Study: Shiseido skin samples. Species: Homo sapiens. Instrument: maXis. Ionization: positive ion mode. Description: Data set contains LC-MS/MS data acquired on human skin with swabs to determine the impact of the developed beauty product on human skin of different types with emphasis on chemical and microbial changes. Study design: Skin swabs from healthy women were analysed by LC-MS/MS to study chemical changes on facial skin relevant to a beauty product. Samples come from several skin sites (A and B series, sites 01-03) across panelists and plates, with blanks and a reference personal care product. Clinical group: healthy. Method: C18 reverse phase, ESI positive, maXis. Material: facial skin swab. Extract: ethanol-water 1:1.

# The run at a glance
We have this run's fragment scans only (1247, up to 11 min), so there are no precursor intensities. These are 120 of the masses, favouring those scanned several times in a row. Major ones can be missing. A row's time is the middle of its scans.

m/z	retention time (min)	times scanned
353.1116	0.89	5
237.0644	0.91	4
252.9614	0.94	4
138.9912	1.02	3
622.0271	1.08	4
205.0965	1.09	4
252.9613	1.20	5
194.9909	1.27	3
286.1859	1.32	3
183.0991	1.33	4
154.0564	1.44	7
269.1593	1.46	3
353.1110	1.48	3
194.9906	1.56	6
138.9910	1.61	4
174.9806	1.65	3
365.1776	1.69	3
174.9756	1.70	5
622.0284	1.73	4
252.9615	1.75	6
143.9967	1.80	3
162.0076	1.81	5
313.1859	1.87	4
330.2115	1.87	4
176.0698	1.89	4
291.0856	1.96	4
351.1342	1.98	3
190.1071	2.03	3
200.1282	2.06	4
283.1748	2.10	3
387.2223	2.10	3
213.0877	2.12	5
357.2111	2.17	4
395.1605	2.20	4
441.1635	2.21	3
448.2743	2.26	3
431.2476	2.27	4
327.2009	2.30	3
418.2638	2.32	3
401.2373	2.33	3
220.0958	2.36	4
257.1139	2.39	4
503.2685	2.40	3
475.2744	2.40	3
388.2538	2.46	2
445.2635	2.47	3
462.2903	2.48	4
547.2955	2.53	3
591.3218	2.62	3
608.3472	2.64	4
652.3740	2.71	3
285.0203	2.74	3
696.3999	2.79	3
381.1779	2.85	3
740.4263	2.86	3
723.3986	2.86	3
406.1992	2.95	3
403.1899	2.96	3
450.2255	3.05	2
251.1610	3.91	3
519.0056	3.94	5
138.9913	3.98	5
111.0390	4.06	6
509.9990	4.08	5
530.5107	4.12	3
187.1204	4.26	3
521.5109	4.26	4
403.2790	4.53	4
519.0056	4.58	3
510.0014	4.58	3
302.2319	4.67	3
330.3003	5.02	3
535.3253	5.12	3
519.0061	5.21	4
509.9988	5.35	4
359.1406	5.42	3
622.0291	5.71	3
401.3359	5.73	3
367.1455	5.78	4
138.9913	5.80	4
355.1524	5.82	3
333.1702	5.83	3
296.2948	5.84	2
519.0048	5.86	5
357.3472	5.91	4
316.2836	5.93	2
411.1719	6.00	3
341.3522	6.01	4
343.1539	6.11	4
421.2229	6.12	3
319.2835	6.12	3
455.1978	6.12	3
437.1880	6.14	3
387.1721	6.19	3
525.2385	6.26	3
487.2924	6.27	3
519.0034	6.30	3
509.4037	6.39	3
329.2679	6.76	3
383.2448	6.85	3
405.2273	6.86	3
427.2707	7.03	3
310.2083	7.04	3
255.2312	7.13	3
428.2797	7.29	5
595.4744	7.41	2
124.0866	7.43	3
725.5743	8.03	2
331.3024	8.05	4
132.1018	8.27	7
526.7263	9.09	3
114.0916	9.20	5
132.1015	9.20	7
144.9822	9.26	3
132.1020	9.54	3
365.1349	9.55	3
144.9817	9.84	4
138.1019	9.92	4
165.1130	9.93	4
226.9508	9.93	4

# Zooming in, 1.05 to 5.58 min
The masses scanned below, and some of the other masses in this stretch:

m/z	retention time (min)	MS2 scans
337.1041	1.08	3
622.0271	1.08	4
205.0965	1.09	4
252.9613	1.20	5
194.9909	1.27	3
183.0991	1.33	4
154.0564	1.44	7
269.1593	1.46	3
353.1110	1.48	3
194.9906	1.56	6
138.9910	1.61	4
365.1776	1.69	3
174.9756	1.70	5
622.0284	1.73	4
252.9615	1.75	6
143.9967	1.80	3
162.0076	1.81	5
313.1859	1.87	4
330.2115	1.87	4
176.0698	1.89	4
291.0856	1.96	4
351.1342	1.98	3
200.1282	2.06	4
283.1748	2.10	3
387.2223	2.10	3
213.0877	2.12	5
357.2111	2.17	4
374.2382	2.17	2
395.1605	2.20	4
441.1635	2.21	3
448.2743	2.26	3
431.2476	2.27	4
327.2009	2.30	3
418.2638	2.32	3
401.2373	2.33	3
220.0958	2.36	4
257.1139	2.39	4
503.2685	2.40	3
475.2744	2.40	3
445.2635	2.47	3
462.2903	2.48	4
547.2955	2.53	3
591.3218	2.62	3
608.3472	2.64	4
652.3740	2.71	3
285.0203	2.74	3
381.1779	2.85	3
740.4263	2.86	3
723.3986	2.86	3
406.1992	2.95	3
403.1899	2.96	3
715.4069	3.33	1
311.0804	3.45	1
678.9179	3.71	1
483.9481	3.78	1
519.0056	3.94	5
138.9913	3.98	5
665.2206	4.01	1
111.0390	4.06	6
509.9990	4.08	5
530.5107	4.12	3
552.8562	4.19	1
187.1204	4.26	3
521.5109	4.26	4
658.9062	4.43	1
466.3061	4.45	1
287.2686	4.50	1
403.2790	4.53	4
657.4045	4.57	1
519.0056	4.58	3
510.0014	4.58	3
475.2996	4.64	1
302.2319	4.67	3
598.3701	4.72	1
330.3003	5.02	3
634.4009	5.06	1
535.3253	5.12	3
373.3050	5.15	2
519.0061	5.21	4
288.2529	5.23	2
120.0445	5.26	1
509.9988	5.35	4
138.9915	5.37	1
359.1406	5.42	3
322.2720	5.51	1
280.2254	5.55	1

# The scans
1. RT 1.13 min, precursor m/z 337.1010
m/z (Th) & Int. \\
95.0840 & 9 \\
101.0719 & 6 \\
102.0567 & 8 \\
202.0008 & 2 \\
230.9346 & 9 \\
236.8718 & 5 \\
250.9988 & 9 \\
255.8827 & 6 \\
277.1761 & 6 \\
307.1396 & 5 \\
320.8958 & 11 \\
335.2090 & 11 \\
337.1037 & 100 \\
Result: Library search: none. No confident formula. Small ions: 102.0567 C4H8NO2+, 101.0719 C4H9N2O+.

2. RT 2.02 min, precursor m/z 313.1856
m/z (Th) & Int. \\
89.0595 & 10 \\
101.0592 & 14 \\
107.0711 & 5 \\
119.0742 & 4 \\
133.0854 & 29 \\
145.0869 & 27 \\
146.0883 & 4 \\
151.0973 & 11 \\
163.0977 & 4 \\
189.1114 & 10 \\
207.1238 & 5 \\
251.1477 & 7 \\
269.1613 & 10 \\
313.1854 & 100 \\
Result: Likely formula C13H28O8 ([M+H]+, ion C13H29O8+). Class: Glycerolipids.
Chance of each structure for C13H28O8 [M+H]+:
OCCOCCOCCOCC(O)COCCOCCO (in silico) 0.10
pentaerythritol ethoxylate (3/4 EO/OH), OCCOCC(COCCO)(COCCO)COCCO 0.06
OCCOCCOCCOCCOCC(O)COCCO (in silico) 0.03
other 0.81
Peak formulas, by exact mass:
313.1854 C13H29O8+ precursor
269.1613 C11H25O7+ (C2H4O lost)
251.1477 C11H23O6+ (C2H6O2 lost)
207.1238 C9H19O5+ (C4H10O3 lost)
163.0977 C7H15O4+ (C6H14O4 lost)
151.0973 C6H15O4+ (C7H14O4 lost)
145.0869 C7H13O3+
133.0854 C6H13O3+ (C7H16O5 lost)
107.0711 C4H11O3+
101.0592 C5H9O2+
89.0595 C4H9O2+

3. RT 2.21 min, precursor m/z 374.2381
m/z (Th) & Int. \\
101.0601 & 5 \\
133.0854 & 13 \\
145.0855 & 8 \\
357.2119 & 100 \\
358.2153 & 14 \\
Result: Likely formula C15H32O9 ([M+NH4]+, ion C15H36NO9+). Class: Glycerolipids.
Chance of each structure for C15H32O9 [M+NH4]+:
OCCOCCOCCOCCOCC(O)COCCOCCO (in silico) 0.06
1,3-bis[2-[2-(2-hydroxyethoxy)ethoxy]ethoxy]propan-2-ol, OCCOCCOCCOCC(O)COCCOCCOCCO 0.05
OCCOCCOCCOCCOCCOCC(O)COCCO (in silico) 0.03
other 0.86
Peak formulas, by exact mass:
357.2119 C15H33O9+ (NH3 lost)
145.0855 C7H13O3+
133.0854 C6H13O3+
101.0601 C5H9O2+

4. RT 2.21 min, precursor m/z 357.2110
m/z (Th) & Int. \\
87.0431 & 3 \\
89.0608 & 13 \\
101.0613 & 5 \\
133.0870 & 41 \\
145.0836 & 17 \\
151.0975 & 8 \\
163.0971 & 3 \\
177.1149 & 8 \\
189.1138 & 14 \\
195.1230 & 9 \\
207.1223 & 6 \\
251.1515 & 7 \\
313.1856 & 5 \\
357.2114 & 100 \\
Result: Appears at about the same time as scan 3, and together they fit one molecule, C15H32O9, as [M+NH4]+ there and [M+H]+ here. That would make the ion C15H33O9+.
Chance of each structure for C15H32O9 [M+H]+:
1,3-bis[2-[2-(2-hydroxyethoxy)ethoxy]ethoxy]propan-2-ol, OCCOCCOCCOCC(O)COCCOCCOCCO 0.08
OCCOCCOCC(COCCOCCO)OCCOCCO 0.08
OCCOCCOCCOCCOCCOCCOCC(O)CO 0.04
other 0.80
Peak formulas, by exact mass:
357.2114 C15H33O9+ precursor
313.1856 C13H29O8+ (C2H4O lost)
251.1515 C11H23O6+ (C4H10O3 lost)
207.1223 C9H19O5+ (C6H14O4 lost)
195.1230 C8H19O5+ (C7H14O4 lost)
189.1138 C9H17O4+
163.0971 C7H15O4+ (C8H18O5 lost)
151.0975 C6H15O4+
133.0870 C6H13O3+
101.0613 C5H9O2+
89.0608 C4H9O2+
87.0431 C4H7O2+

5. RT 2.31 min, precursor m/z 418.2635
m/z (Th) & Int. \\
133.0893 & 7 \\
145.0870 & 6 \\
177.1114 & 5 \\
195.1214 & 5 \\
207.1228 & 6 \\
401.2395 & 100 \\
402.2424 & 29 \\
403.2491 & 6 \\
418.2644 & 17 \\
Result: Ion formula C17H40NO10+; adduct and structure open. Another ion of the same compound would help confirm this.
Peak formulas, by exact mass:
418.2644 C17H40NO10+ precursor
401.2395 C17H37O10+ (NH3 lost)
207.1228 C9H19O5+
195.1214 C8H19O5+
177.1114 C8H17O4+
145.0870 C7H13O3+

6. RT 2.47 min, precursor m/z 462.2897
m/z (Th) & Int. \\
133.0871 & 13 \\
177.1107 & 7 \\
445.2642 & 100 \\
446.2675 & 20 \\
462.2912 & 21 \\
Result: Likely formula C19H40O11 ([M+NH4]+, ion C19H44NO11+). Class: Glycerolipids.
Chance of each structure for C19H40O11 [M+NH4]+:
OCCOCCOCCOCCOCCOCC(O)COCCOCCOCCO (in silico) 0.06
OCCOCCOCCOCCOCC(O)COCCOCCOCCOCCO (in silico) 0.04
other 0.90
Peak formulas, by exact mass:
462.2912 C19H44NO11+ precursor
445.2642 C19H41O11+ (NH3 lost)
177.1107 C8H17O4+
133.0871 C6H13O3+

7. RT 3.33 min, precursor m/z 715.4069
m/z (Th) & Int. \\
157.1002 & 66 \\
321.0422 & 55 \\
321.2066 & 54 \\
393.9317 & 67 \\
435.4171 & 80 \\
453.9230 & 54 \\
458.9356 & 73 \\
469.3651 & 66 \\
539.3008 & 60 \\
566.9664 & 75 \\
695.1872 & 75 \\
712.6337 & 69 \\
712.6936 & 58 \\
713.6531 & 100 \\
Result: Best ion formula, uncertain: C31H64NaO16+. Another ion of the same compound would help confirm this.

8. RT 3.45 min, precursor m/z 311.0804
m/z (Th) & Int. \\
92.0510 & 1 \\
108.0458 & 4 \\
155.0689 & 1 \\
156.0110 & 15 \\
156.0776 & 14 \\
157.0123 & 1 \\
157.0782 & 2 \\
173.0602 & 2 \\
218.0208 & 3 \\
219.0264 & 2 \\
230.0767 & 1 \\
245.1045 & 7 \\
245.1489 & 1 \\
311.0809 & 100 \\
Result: Formula C12H14N4O4S, ion [M+H]+. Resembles Sulfadimethoxine (COc1cc(NS(=O)(=O)c2ccc(N)cc2)nc(OC)n1) but not peak for peak; possibly an isomer.
Peak formulas, by exact mass:
311.0809 C12H15N4O4S+ precursor
245.1045 C12H13N4O2+ (H2O2S lost)
156.0776 C6H10N3O2+ (C6H5NO2S lost)
156.0110 C6H6NO2S+ (C6H9N3O2 lost)
108.0458 C6H6NO+

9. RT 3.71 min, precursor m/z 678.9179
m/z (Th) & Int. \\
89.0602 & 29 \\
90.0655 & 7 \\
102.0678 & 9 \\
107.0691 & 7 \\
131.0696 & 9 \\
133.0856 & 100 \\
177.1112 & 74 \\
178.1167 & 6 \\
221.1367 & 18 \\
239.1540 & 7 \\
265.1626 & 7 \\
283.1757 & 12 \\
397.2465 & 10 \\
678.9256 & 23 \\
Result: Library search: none. No confident formula. Small ions: 107.0691 C4H11O3+, 89.0602 C4H9O2+.

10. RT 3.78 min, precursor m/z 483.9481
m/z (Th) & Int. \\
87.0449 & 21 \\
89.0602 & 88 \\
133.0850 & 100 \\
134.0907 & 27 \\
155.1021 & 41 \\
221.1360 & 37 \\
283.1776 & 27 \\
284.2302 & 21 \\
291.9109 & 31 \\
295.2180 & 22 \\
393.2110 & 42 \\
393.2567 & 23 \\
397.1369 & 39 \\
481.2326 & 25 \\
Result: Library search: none. No confident formula. Small ions: 89.0602 C4H9O2+, 87.0449 C4H7O2+.

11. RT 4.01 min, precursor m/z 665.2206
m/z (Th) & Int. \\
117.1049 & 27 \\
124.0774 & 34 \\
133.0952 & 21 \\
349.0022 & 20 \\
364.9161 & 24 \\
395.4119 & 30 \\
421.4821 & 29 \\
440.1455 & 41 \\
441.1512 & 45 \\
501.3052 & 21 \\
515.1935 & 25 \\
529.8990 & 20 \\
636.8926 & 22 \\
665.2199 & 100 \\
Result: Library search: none. No confident formula. Small ions: 124.0774 C7H10NO+.

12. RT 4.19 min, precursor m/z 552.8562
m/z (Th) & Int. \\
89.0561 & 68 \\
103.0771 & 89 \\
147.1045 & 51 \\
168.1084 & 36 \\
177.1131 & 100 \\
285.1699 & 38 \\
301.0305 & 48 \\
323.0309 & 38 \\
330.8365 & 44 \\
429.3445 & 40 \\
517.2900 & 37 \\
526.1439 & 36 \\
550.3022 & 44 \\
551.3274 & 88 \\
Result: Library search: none. No confident formula. Small ions: 103.0771 C5H11O2+.

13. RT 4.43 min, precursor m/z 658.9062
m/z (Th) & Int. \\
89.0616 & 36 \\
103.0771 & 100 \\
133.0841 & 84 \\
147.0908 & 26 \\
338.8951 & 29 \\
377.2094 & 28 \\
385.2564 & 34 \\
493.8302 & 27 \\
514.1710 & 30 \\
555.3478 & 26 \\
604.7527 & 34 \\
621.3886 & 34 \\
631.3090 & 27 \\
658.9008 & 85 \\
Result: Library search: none. No confident formula. Small ions: 103.0771 C5H11O2+, 89.0616 C4H9O2+.

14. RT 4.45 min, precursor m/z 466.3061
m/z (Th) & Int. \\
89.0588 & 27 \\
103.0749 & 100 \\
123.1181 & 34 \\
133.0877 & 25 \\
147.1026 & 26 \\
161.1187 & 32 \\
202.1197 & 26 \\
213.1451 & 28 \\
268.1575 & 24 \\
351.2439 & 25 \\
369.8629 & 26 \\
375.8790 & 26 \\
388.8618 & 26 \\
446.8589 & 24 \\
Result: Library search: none. No confident formula. Small ions: 123.1181 C9H15+, 89.0588 C4H9O2+.

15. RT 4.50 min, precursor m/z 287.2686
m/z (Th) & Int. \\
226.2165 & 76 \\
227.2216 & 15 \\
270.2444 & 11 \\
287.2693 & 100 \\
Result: Likely formula C16H34N2O2 ([M+H]+, ion C16H35N2O2+).
Chance of each structure for C16H34N2O2 [M+H]+:
N-[2-(2-hydroxyethylamino)ethyl]dodecanamide, CCCCCCCCCCCC(=O)NCCNCCO 0.47
N-(2-aminoethyl)-N-(2-hydroxyethyl)dodecanamide, CCCCCCCCCCCC(=O)N(CCN)CCO 0.05
other 0.48
Peak formulas, by exact mass:
287.2693 C16H35N2O2+ precursor
270.2444 C16H32NO2+ (NH3 lost)
226.2165 C14H28NO+ (C2H7NO lost)

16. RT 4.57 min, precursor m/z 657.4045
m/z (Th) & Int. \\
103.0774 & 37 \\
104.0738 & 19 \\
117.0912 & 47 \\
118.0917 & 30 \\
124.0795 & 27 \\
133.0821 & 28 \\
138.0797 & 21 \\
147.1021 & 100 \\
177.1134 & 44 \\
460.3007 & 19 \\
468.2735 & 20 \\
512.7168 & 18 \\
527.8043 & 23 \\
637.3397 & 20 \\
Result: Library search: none. No confident formula. Small ions: 103.0774 C5H11O2+.

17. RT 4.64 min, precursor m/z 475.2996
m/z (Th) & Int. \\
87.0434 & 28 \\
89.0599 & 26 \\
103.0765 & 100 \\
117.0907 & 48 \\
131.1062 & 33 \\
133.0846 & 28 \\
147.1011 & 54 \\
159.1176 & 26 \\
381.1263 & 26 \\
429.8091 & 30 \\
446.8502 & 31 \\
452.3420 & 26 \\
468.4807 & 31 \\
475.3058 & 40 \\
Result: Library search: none. No confident formula. Small ions: 89.0599 C4H9O2+, 87.0434 C4H7O2+.

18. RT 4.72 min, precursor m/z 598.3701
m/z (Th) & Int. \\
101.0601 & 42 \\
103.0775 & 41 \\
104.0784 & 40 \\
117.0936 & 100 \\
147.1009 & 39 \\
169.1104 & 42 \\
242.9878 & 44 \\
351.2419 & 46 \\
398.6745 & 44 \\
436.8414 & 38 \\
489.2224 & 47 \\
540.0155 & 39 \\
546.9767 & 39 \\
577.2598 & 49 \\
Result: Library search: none. No confident formula.

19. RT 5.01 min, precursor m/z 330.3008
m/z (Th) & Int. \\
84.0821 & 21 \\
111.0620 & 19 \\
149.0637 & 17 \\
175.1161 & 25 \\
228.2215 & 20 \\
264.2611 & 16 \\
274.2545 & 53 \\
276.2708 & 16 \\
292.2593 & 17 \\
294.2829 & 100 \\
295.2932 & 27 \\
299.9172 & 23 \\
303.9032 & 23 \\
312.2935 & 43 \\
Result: Best ion formula, uncertain: C19H40NO3+.

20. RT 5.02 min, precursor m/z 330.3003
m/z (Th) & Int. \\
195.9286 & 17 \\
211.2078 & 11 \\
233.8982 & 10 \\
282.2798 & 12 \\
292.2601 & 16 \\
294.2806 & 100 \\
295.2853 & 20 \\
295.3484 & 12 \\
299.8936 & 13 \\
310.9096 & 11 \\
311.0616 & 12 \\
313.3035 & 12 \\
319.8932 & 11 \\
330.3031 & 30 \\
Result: Best ion formula, uncertain: C19H40NO3+.

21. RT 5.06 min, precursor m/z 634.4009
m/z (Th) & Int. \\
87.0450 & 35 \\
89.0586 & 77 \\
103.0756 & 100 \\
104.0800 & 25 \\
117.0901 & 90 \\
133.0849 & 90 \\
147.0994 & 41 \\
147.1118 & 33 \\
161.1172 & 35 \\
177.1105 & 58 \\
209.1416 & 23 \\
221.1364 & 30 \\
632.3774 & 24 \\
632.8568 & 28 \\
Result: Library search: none. No confident formula. Small ions: 89.0586 C4H9O2+, 87.0450 C4H7O2+.

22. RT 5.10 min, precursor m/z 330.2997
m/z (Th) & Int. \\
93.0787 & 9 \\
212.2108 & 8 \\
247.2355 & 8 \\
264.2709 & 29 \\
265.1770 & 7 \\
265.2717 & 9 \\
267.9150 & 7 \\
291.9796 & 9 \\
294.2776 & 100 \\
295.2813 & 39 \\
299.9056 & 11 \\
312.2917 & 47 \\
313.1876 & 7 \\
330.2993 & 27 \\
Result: Ion formula C19H40NO3+; adduct and structure open.
Peak formulas, by exact mass:
330.2993 C19H40NO3+ precursor
312.2917 C19H38NO2+ (H2O lost)
294.2776 C19H36NO+ (2 H2O lost)
264.2709 C18H34N+

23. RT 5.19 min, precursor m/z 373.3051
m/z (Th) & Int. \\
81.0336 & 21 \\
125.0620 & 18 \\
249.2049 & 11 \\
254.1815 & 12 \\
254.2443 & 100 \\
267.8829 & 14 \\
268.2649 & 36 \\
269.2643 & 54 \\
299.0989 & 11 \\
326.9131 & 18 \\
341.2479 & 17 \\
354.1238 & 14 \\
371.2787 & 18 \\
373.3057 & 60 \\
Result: Best ion formula, uncertain: C20H41N2O4+. A better scan would help confirm this.

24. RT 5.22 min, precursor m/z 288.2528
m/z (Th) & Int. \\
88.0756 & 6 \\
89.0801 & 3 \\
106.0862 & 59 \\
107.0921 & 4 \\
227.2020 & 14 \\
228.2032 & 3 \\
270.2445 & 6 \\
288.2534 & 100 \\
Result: [M+H]+ of C16H33NO3: Lauryl diethanolamide, CCCCCCCCCCCC(=O)N(CCO)CCO, or an isomer much like it.
Chance of each structure for C16H33NO3 [M+H]+:
Lauryl diethanolamide, CCCCCCCCCCCC(=O)N(CCO)CCO 0.15
other 0.85
Peak formulas, by exact mass:
288.2534 C16H34NO3+ precursor
270.2445 C16H32NO2+ (H2O lost)
227.2020 C14H27O2+ (C2H7NO lost)
106.0862 C4H12NO2+ (C12H22O lost)
88.0756 C4H10NO+

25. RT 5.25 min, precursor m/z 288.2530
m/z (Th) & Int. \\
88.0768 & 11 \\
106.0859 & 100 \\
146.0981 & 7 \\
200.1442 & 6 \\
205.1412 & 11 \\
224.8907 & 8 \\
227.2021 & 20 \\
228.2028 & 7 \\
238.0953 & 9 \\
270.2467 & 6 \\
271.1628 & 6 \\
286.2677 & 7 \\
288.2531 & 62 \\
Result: [M+H]+ of C16H33NO3; a weak lead is Lauryl diethanolamide, CCCCCCCCCCCC(=O)N(CCO)CCO or something close to it. Class: Fatty Acyls. A better scan would help confirm this.
Chance of each structure for C16H33NO3 [M+H]+:
Lauryl diethanolamide, CCCCCCCCCCCC(=O)N(CCO)CCO 0.31
other 0.69
Peak formulas, by exact mass:
288.2531 C16H34NO3+ precursor
227.2021 C14H27O2+ (C2H7NO lost)
106.0859 C4H12NO2+ (C12H22O lost)
88.0768 C4H10NO+

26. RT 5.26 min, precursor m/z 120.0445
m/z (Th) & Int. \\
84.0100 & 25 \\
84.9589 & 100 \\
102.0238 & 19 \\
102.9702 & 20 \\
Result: Best ion formula, uncertain: C7H6NO+. Some main peaks are unassigned, so the spectrum may be mixed.

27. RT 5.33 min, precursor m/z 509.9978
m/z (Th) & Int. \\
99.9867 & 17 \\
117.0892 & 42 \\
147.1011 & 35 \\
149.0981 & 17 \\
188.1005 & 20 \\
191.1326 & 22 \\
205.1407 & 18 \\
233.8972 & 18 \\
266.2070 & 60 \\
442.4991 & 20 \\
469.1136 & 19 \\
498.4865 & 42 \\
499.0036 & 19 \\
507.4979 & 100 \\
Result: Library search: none. No confident formula.

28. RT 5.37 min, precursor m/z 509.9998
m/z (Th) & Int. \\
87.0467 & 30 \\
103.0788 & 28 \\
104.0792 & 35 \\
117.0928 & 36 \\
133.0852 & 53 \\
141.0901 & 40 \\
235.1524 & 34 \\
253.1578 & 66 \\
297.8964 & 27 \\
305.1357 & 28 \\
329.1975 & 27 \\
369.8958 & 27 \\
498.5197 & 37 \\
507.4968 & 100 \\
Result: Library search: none. No confident formula. Small ions: 117.0928 C6H13O2+.

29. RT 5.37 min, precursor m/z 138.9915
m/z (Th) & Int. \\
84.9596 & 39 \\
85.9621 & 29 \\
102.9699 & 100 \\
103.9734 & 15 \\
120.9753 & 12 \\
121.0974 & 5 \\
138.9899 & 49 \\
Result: Reads as inorganic or metal-containing ion. A better scan would help confirm this.

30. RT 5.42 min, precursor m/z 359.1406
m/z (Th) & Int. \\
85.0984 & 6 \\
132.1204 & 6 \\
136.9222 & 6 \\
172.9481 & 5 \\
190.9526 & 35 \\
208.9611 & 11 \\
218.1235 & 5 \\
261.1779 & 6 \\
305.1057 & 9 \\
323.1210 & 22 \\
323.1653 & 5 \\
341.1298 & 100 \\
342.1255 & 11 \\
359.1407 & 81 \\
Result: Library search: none. No confident formula. Losses from the precursor: H2O to 341.1298, 2 H2O to 323.1210.

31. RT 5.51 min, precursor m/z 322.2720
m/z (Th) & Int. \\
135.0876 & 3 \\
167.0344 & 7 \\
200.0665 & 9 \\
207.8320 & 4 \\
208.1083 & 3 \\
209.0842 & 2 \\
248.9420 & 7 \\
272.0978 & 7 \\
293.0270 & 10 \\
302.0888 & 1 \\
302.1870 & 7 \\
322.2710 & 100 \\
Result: Ion formula C18H37NNaO2+; adduct and structure open. Another ion of the same compound would help confirm this.

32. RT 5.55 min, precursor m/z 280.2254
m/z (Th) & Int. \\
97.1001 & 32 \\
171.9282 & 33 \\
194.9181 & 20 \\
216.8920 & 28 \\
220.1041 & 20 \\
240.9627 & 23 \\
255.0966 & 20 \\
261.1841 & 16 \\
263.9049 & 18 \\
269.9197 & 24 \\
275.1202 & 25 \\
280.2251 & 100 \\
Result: Ion formula C15H31NNaO2+; adduct and structure open. Another ion of the same compound would help confirm this. Some main peaks are unassigned, so the spectrum may be mixed.

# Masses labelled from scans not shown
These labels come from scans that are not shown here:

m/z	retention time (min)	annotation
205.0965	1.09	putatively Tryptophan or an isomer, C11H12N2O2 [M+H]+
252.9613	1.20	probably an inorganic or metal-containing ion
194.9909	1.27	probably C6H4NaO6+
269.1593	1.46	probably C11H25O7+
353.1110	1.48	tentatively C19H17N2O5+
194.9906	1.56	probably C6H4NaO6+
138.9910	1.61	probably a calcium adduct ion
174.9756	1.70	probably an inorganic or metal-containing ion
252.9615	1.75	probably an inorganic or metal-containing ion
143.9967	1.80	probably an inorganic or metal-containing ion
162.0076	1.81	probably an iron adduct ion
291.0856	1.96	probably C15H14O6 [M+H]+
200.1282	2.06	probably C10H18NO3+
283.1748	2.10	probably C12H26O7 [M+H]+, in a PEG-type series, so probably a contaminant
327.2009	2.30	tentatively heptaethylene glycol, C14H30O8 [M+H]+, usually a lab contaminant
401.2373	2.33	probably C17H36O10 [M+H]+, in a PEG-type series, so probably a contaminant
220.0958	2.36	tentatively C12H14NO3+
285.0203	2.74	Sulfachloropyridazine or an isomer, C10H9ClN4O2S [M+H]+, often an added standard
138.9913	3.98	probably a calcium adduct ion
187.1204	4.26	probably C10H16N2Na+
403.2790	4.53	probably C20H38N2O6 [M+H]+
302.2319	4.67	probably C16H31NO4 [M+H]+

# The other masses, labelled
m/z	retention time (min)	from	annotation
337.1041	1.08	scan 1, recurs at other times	not assigned (perhaps background, or a peak's tail)
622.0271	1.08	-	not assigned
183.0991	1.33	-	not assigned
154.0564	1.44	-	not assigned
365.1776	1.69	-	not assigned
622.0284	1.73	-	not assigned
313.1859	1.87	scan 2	probably C13H28O8 [M+H]+, in a PEG-type series, so probably a contaminant
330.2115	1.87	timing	probably [M+NH4]+ of the molecule that gives 313.1859 (C13H28O8), in a PEG-type series, so probably a contaminant
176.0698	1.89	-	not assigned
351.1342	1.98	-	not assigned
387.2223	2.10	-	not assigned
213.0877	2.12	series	likely a PEG-type polymer or detergent, in a series 44.026 Da apart in neutral mass
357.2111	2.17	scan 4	probably C15H32O9 [M+H]+, in a PEG-type series, so probably a contaminant
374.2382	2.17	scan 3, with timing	probably [M+NH4]+ of the molecule that gives 357.2111 (C15H32O9), in a PEG-type series, so probably a contaminant
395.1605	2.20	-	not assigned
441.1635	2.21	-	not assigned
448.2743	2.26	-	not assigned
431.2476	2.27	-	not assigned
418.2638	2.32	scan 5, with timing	probably [M+NH4]+ of the molecule that gives 401.2373 (C17H36O10), in a PEG-type series, so probably a contaminant
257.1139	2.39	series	likely a PEG-type polymer or detergent, in a series 44.026 Da apart in neutral mass
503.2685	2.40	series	likely a PEG-type polymer or detergent, in a series 44.026 Da apart in neutral mass
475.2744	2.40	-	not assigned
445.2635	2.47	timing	probably [M+H]+ of the molecule that gives 462.2903 (C19H40O11), in a PEG-type series, so probably a contaminant
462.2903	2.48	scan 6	probably C19H40O11 [M+NH4]+, in a PEG-type series, so probably a contaminant
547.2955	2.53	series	likely a PEG-type polymer or detergent, in a series 44.026 Da apart in neutral mass
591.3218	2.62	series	likely a PEG-type polymer or detergent, in a series 44.026 Da apart in neutral mass
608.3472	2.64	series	likely a PEG-type polymer or detergent, in a series 44.026 Da apart in neutral mass
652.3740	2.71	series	likely a PEG-type polymer or detergent, in a series 44.026 Da apart in neutral mass
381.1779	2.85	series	likely a PEG-type polymer or detergent, in a series 44.026 Da apart in neutral mass
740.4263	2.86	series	likely a PEG-type polymer or detergent, in a series 44.026 Da apart in neutral mass
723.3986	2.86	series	likely a PEG-type polymer or detergent, in a series 44.026 Da apart in neutral mass
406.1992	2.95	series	likely a PEG-type polymer or detergent, in a series 44.026 Da apart in neutral mass
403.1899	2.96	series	likely a PEG-type polymer or detergent, in a series 44.026 Da apart in neutral mass
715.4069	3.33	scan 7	tentatively C31H64NaO16+
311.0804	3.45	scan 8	tentatively Sulfadimethoxine or an isomer, C12H14N4O4S [M+H]+, often an added standard
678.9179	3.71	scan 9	not assigned
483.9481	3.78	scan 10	not assigned
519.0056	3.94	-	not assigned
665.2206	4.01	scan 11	not assigned
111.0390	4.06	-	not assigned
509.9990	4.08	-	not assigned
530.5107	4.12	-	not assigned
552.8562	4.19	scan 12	not assigned
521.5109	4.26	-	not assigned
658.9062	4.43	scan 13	not assigned
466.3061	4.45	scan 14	not assigned
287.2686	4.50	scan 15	probably C16H34N2O2 [M+H]+
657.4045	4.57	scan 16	not assigned
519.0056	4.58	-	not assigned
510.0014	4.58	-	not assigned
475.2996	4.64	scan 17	not assigned
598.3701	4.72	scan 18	not assigned
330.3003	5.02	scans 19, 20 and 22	tentatively C19H40NO3+
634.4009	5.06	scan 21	not assigned
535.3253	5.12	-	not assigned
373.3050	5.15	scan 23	tentatively C20H41N2O4+
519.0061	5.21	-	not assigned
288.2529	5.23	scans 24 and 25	Lauryl diethanolamide or an isomer, C16H33NO3 [M+H]+, usually a lab contaminant
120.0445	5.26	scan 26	tentatively C7H6NO+ (the spectrum may be mixed)
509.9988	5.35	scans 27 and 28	not assigned
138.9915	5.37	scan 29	probably an inorganic or metal-containing ion
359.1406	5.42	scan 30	not assigned
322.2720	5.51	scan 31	probably C18H37NNaO2+
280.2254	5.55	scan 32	probably C15H31NNaO2+ (the spectrum may be mixed)

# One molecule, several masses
- At 1.87 min, 2 masses probably come from one molecule, C13H28O8, in a PEG-type series, so probably a contaminant: 313.1859 [M+H]+ and 330.2115 [M+NH4]+.
- At 2.17 min, 2 masses probably come from one molecule, C15H32O9, in a PEG-type series, so probably a contaminant: 357.2111 [M+H]+ and 374.2382 [M+NH4]+.
- At 2.33 min, 2 masses probably come from one molecule, C17H36O10, in a PEG-type series, so probably a contaminant: 401.2373 [M+H]+ and 418.2638 [M+NH4]+.
- At 2.48 min, 2 masses probably come from one molecule, C19H40O11, in a PEG-type series, so probably a contaminant: 462.2903 [M+NH4]+ and 445.2635 [M+H]+.